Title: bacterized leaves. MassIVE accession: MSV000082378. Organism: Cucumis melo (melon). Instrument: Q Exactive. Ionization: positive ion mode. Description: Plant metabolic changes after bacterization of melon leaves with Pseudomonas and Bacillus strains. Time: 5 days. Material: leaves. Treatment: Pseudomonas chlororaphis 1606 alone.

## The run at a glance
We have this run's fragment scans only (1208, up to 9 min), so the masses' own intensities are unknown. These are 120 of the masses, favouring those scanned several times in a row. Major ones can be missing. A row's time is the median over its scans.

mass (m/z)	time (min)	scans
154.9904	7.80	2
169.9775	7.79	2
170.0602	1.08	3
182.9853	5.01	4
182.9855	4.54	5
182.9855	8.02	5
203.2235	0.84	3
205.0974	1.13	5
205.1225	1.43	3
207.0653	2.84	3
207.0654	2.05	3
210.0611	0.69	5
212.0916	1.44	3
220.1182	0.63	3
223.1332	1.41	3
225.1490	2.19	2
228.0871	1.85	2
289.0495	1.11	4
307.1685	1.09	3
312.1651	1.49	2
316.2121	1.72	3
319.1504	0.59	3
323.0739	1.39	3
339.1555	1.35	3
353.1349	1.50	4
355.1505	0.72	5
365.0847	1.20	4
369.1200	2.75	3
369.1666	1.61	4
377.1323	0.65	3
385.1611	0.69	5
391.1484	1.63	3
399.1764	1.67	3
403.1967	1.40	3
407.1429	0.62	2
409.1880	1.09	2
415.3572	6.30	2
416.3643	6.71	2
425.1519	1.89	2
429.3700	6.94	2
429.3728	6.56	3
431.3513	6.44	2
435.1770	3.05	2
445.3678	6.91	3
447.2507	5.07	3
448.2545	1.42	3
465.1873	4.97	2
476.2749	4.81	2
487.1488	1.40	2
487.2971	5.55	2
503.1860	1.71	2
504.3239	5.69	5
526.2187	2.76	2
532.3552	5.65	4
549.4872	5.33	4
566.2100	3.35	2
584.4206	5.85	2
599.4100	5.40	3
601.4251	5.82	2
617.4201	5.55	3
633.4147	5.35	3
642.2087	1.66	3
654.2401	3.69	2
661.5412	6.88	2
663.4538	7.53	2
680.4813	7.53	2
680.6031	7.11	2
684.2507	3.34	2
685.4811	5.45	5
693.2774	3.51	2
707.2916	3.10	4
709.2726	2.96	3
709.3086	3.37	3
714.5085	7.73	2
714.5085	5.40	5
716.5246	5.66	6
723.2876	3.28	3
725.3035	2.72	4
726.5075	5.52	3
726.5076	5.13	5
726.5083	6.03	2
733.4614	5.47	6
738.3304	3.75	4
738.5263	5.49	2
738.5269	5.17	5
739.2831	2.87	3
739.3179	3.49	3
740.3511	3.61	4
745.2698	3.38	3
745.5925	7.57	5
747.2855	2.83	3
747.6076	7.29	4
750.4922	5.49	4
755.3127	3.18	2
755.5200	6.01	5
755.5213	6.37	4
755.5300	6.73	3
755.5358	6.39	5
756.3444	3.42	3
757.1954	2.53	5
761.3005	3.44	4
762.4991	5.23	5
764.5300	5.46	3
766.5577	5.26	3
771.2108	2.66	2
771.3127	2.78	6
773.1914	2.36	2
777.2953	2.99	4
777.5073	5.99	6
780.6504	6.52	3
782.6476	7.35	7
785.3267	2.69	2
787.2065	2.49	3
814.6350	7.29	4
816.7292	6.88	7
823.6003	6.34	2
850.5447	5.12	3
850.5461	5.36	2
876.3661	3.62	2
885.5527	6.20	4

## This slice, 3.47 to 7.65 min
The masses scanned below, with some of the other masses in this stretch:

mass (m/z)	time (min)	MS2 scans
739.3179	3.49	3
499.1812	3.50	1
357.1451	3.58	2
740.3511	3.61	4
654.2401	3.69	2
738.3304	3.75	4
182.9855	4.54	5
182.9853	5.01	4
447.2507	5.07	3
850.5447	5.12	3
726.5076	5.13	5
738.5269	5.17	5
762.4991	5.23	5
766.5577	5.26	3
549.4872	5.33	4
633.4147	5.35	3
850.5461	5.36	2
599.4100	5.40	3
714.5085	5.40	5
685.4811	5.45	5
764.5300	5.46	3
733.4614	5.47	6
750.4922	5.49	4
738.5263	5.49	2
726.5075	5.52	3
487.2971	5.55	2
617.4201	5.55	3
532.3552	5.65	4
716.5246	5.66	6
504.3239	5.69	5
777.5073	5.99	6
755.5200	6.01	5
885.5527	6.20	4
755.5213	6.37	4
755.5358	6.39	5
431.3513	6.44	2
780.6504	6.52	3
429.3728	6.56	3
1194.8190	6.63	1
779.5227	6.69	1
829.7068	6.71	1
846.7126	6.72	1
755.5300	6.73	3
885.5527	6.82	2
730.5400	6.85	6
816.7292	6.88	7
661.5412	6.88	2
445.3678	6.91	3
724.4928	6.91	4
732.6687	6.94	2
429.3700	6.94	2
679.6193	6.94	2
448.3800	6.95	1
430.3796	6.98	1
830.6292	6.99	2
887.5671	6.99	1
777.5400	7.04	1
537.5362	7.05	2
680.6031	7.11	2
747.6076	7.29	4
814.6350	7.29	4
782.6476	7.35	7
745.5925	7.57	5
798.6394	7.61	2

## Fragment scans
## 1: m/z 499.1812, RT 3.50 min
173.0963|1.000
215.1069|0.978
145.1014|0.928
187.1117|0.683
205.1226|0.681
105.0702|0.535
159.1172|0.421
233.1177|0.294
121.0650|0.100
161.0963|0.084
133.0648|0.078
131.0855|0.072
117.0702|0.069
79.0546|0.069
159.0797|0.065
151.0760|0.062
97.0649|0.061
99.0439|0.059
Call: Assigned ions: 215.1069 C14H15O2+, 187.1117 C13H15O+, 173.0963 C12H13O+, 145.1014 C11H13+. Ion formula probably C23H31O12+.

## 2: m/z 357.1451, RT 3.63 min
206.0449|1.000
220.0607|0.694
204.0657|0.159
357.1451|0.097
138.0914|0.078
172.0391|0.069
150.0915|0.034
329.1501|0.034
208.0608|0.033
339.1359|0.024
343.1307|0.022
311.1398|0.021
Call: The ion is C19H21N2O5+.

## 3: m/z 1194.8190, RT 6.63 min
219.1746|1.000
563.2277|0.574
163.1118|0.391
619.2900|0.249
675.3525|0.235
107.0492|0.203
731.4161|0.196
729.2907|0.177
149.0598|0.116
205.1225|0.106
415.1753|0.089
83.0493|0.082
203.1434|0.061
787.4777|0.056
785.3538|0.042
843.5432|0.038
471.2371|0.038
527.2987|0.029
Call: [M+NH4]+ of C73H108O12, probably Antioxidant 1010, CC(C)(C)c1cc(CCC(=O)OCC(COC(=O)CCc2cc(C(C)(C)C)c(O)c(C(C)(C)C)c2)(COC(=O)CCc2cc(C(C)(C)C)c(O)c(C(C)(C)C)c2)COC(=O)CCc2cc(C(C)(C)C)c(O)c(C(C)(C)C)c2)cc(C(C)(C)C)c1O.
Chance of each structure for C73H108O12 [M+NH4]+: Antioxidant 1010, CC(C)(C)c1cc(CCC(=O)OCC(COC(=O)CCc2cc(C(C)(C)C)c(O)c(C(C)(C)C)c2)(COC(=O)CCc2cc(C(C)(C)C)c(O)c(C(C)(C)C)c2)COC(=O)CCc2cc(C(C)(C)C)c(O)c(C(C)(C)C)c2)cc(C(C)(C)C)c1O, p=85%; none of these, p=15%

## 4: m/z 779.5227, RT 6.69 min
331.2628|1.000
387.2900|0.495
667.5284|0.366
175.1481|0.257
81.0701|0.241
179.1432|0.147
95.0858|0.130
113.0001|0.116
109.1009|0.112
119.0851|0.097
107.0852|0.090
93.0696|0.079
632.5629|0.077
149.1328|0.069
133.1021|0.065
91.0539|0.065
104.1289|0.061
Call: Fragments with one fitting formula: 119.0851 C9H11+, 109.1009 C8H13+, 107.0852 C8H11+, 95.0858 C7H11+, 81.0701 C6H9+. No confident formula. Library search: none.

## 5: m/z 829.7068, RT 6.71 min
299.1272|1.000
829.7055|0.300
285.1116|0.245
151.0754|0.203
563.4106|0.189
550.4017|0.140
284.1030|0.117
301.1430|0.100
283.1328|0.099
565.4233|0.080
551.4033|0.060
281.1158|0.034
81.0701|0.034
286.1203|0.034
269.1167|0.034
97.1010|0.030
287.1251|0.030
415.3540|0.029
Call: Ion formula probably C56H93O4+. This scan alone may not settle the call.

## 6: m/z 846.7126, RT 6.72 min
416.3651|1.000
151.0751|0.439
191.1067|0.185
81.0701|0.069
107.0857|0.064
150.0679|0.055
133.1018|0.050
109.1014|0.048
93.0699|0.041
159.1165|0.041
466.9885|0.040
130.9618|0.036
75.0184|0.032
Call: Fragments with one fitting formula: 133.1018 C10H13+, 107.0857 C8H11+, 81.0701 C6H9+. No confident formula. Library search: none.

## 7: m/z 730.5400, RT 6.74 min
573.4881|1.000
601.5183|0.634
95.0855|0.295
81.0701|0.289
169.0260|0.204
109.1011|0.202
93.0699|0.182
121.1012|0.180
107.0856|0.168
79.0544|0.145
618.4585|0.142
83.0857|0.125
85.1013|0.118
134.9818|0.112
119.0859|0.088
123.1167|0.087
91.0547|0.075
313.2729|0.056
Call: Ion formula probably C40H77NO8P+.

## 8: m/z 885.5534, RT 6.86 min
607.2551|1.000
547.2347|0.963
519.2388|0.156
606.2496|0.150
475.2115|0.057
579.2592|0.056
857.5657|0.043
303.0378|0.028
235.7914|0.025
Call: [M+H]+ of C55H72N4O6; a weak lead is Pheophytin-b, C=Cc1c(C)c2cc3nc(c4c5[nH]c(cc6nc(cc1[nH]2)C(C=O)=C6CC)c(C)c5C(=O)C4C(=O)OC)C(CCC(=O)OCC=C(C)CCCC(C)CCCC(C)CCCC(C)C)C3C or something close to it. Class: Tetrapyrroles and derivatives.

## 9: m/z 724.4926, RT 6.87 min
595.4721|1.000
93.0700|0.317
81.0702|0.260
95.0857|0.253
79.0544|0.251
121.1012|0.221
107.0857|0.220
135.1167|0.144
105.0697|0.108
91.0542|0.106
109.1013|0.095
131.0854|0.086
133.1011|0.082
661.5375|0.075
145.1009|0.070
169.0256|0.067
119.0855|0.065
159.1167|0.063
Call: Ion formula probably C38H72NNaO8P+. Another ion of the same compound would help confirm this.

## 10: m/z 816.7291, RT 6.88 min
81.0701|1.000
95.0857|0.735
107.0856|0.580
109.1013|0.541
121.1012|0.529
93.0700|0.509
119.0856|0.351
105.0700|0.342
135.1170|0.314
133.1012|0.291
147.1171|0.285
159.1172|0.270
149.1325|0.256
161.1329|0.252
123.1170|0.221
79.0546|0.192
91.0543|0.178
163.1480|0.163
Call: Fragments with one fitting formula: 121.1012 C9H13+, 109.1013 C8H13+, 107.0856 C8H11+, 95.0857 C7H11+, 81.0701 C6H9+. No confident formula. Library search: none.

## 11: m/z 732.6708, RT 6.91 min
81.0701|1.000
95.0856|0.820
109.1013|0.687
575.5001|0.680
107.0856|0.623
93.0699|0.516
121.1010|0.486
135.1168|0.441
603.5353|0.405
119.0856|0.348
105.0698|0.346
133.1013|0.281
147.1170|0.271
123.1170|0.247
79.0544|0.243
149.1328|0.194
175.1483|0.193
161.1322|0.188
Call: Fragments with one fitting formula: 109.1013 C8H13+, 107.0856 C8H11+, 95.0856 C7H11+, 93.0699 C7H9+, 81.0701 C6H9+. Ranked ion formulas (unconfirmed): C43H90NO7+, score 0.58. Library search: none.

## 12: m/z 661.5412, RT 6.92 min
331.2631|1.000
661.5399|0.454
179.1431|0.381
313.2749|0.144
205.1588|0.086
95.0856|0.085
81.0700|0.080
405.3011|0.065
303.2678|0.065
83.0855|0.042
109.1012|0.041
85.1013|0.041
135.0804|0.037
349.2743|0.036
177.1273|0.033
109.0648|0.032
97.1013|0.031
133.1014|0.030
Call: Ranked ion formulas (unconfirmed): C41H73O6+, score 0.88. The first would be C41H72O6 as [M+H]+. If C41H73O6+: fragments: 331.2631 C22H35O2+, 179.1431 C12H19O+. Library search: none.

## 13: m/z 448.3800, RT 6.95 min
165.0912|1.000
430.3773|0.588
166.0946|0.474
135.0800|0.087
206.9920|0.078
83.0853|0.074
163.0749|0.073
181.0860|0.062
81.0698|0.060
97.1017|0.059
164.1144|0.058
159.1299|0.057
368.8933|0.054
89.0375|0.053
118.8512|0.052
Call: Fragments with one fitting formula: 165.0912 C10H13O2+, 97.1017 C7H13+, 83.0853 C6H11+, 81.0698 C6H9+. No confident formula. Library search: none.

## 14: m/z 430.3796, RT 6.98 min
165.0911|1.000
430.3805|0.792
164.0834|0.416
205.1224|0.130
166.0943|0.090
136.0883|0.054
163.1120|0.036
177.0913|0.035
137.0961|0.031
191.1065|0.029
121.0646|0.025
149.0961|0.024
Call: No confident formula. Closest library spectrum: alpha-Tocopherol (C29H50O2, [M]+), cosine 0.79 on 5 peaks; too weak to name it.

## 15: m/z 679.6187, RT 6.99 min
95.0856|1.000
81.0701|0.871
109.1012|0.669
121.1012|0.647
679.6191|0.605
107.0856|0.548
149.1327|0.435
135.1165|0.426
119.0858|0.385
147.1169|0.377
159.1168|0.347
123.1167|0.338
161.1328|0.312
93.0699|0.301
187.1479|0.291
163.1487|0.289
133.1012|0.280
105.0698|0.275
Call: Ranked ion formulas (unconfirmed): C50H79+, score 0.71. The first would be C50H78 as [M+H]+. If C50H79+: peaks explained: 149.1327 C11H17+, 121.1012 C9H13+, 109.1012 C8H13+, 107.0856 C8H11+, 95.0856 C7H11+, 81.0701 C6H9+. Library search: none.

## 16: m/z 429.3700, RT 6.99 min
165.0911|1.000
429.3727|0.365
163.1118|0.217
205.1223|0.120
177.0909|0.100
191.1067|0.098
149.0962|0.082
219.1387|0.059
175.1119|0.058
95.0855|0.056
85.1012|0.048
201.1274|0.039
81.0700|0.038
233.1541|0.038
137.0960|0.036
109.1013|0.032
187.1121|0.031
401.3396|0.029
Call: Fragments with one fitting formula: 163.1118 C11H15O+, 149.0962 C10H13O+, 95.0855 C7H11+. No confident formula. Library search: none.

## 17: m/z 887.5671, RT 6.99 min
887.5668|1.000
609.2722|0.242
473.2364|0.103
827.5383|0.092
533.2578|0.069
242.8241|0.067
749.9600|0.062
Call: Ion formula probably C55H75N4O6+.
Chance of each structure for C55H74N4O6 [M+H]+: Bacteriochlorophyll B, CC=C1c2cc3[nH]c4c(c3C)C(=O)C(C(=O)OC)c4c3nc(cc4[nH]c(cc(n2)C1C)c(C(C)=O)c4C)C(C)C3CCC(=O)OCC=C(C)CCCC(C)CCCC(C)CCCC(C)C, p=17%; C=Cc1c(C)c2cc3nc(c4c5[nH]c(cc6nc(cc1[nH]2)C(CO)=C6CC)c(C)c5C(O)=C4C(=O)OC)C(CCC(=O)OCC=C(C)CCCC(C)CCCC(C)CCCC(C)C)C3C, p=5%; CCC1=C(C)c2cc3[nH]c(cc4nc(c5c6[nH]c(cc1n2)c(C)c6C(=O)C5C(=O)OC)C(CCC(=O)OCC=C(C)CCCC(C)CCCC(C)CCCC(C)C)C4C)c(C)c3C(C)=O, p=4%; C=CC1c2cc3[nH]c4c(c3C)C(=O)C(C(=O)OC)=c4c3nc(cc4[nH]c(cc(n2)C1C)c(=C(C)O)c4C)C(C)C3CCC(=O)OCC=C(C)CCCC(C)CCCC(C)CCCC(C)C, p=4%; C=Cc1c(=CO)c2cc3nc(c4c5nc(cc6[nH]c(cc1[nH]2)c(C)c6CC)=C(C)C5=C(O)C4C(=O)OC)C(CCC(=O)OCC=C(C)CCCC(C)CCCC(C)CCCC(C)C)C3C, p=4%; none of these, p=66%

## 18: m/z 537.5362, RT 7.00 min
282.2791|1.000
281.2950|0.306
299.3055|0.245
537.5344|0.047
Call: Likely N-[2-(hexadecanoylamino)ethyl]hexadecanamide, CCCCCCCCCCCCCCCC(=O)NCCNC(=O)CCCCCCCCCCCCCCC or a close isomer (C34H68N2O2, [M+H]+). Class: Fatty Acyls.

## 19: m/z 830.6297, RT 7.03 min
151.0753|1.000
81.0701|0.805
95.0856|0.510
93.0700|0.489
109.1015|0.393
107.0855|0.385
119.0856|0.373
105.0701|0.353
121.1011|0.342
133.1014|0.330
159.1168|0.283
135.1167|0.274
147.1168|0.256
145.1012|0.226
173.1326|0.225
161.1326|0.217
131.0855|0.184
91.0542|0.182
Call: Fragments with one fitting formula: 109.1015 C8H13+, 107.0855 C8H11+, 95.0856 C7H11+, 93.0700 C7H9+, 81.0701 C6H9+. No confident formula. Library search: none.

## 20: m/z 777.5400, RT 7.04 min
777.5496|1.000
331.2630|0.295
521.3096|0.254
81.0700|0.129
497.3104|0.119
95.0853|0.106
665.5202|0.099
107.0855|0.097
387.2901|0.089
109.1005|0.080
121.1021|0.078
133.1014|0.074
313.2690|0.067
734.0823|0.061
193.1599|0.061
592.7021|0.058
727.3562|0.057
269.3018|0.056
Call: Fragments with one fitting formula: 133.1014 C10H13+, 107.0855 C8H11+, 95.0853 C7H11+, 81.0700 C6H9+. No confident formula. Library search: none.

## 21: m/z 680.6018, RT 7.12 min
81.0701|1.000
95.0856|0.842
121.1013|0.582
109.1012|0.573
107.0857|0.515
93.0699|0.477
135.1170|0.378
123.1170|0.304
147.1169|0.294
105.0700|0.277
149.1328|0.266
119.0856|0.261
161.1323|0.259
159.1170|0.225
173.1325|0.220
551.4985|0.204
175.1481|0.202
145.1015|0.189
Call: Fragments with one fitting formula: 121.1013 C9H13+, 109.1012 C8H13+, 107.0857 C8H11+, 95.0856 C7H11+, 81.0701 C6H9+. No confident formula. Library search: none.

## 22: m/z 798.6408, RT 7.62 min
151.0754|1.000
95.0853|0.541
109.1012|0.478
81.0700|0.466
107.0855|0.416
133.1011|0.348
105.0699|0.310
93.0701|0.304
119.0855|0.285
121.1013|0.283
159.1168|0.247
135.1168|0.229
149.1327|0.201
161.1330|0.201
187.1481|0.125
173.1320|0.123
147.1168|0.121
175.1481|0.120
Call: Fragments with one fitting formula: 133.1011 C10H13+, 109.1012 C8H13+, 107.0855 C8H11+, 95.0853 C7H11+, 81.0700 C6H9+. No confident formula. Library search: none.

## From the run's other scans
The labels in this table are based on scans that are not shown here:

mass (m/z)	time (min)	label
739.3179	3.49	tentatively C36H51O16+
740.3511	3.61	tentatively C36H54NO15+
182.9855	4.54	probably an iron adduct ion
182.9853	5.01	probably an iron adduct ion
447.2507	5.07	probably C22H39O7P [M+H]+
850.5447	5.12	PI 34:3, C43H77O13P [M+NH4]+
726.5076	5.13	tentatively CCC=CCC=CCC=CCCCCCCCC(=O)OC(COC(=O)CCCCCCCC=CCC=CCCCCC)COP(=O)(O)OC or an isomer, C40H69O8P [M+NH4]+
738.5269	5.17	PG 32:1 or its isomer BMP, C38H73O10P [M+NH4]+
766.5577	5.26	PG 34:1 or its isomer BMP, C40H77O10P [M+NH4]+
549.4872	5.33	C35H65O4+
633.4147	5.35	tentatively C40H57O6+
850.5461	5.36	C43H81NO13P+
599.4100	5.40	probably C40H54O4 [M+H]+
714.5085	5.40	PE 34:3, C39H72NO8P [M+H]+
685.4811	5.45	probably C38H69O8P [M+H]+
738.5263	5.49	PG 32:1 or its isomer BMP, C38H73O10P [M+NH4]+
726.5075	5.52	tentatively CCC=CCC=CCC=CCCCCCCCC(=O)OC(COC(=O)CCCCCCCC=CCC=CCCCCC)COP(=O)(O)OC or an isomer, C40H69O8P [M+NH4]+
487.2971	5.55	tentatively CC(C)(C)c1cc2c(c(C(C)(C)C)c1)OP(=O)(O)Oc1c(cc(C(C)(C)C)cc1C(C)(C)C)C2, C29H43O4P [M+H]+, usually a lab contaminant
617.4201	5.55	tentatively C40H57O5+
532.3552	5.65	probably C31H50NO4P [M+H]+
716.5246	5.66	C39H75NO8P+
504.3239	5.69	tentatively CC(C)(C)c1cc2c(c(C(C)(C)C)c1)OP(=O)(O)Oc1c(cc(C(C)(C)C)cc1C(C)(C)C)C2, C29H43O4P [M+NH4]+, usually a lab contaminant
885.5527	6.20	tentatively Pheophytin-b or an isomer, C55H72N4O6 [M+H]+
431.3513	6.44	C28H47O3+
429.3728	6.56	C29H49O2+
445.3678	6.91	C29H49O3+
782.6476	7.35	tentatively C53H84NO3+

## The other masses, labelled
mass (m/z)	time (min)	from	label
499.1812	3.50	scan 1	tentatively C23H31O12+
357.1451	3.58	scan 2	C19H21N2O5+
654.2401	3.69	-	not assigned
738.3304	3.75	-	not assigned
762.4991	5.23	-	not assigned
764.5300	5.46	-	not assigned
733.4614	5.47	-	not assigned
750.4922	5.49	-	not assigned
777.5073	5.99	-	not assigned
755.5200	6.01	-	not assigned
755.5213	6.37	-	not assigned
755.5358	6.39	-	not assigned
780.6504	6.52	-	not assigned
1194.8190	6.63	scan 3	likely Antioxidant 1010, C73H108O12 [M+NH4]+, usually a lab contaminant
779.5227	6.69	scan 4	not assigned
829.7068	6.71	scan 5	tentatively C56H93O4+
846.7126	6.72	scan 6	not assigned
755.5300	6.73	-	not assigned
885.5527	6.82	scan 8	tentatively Pheophytin-b or an isomer, C55H72N4O6 [M+H]+
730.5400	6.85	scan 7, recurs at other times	tentatively C40H77NO8P+ (perhaps background, or a peak's tail)
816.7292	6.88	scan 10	not assigned
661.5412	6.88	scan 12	not assigned
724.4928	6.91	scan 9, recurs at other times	tentatively C38H72NNaO8P+ (perhaps background, or a peak's tail)
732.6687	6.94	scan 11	not assigned
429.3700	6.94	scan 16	not assigned
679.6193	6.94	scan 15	not assigned
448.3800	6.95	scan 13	not assigned
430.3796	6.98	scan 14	not assigned
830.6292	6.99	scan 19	not assigned
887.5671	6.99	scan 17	tentatively C55H75N4O6+
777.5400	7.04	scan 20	not assigned
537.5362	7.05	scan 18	likely N-[2-(hexadecanoylamino)ethyl]hexadecanamide or an isomer, C34H68N2O2 [M+H]+, usually a lab contaminant
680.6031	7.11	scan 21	not assigned
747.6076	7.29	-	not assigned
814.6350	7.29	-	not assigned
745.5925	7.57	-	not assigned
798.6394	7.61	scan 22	not assigned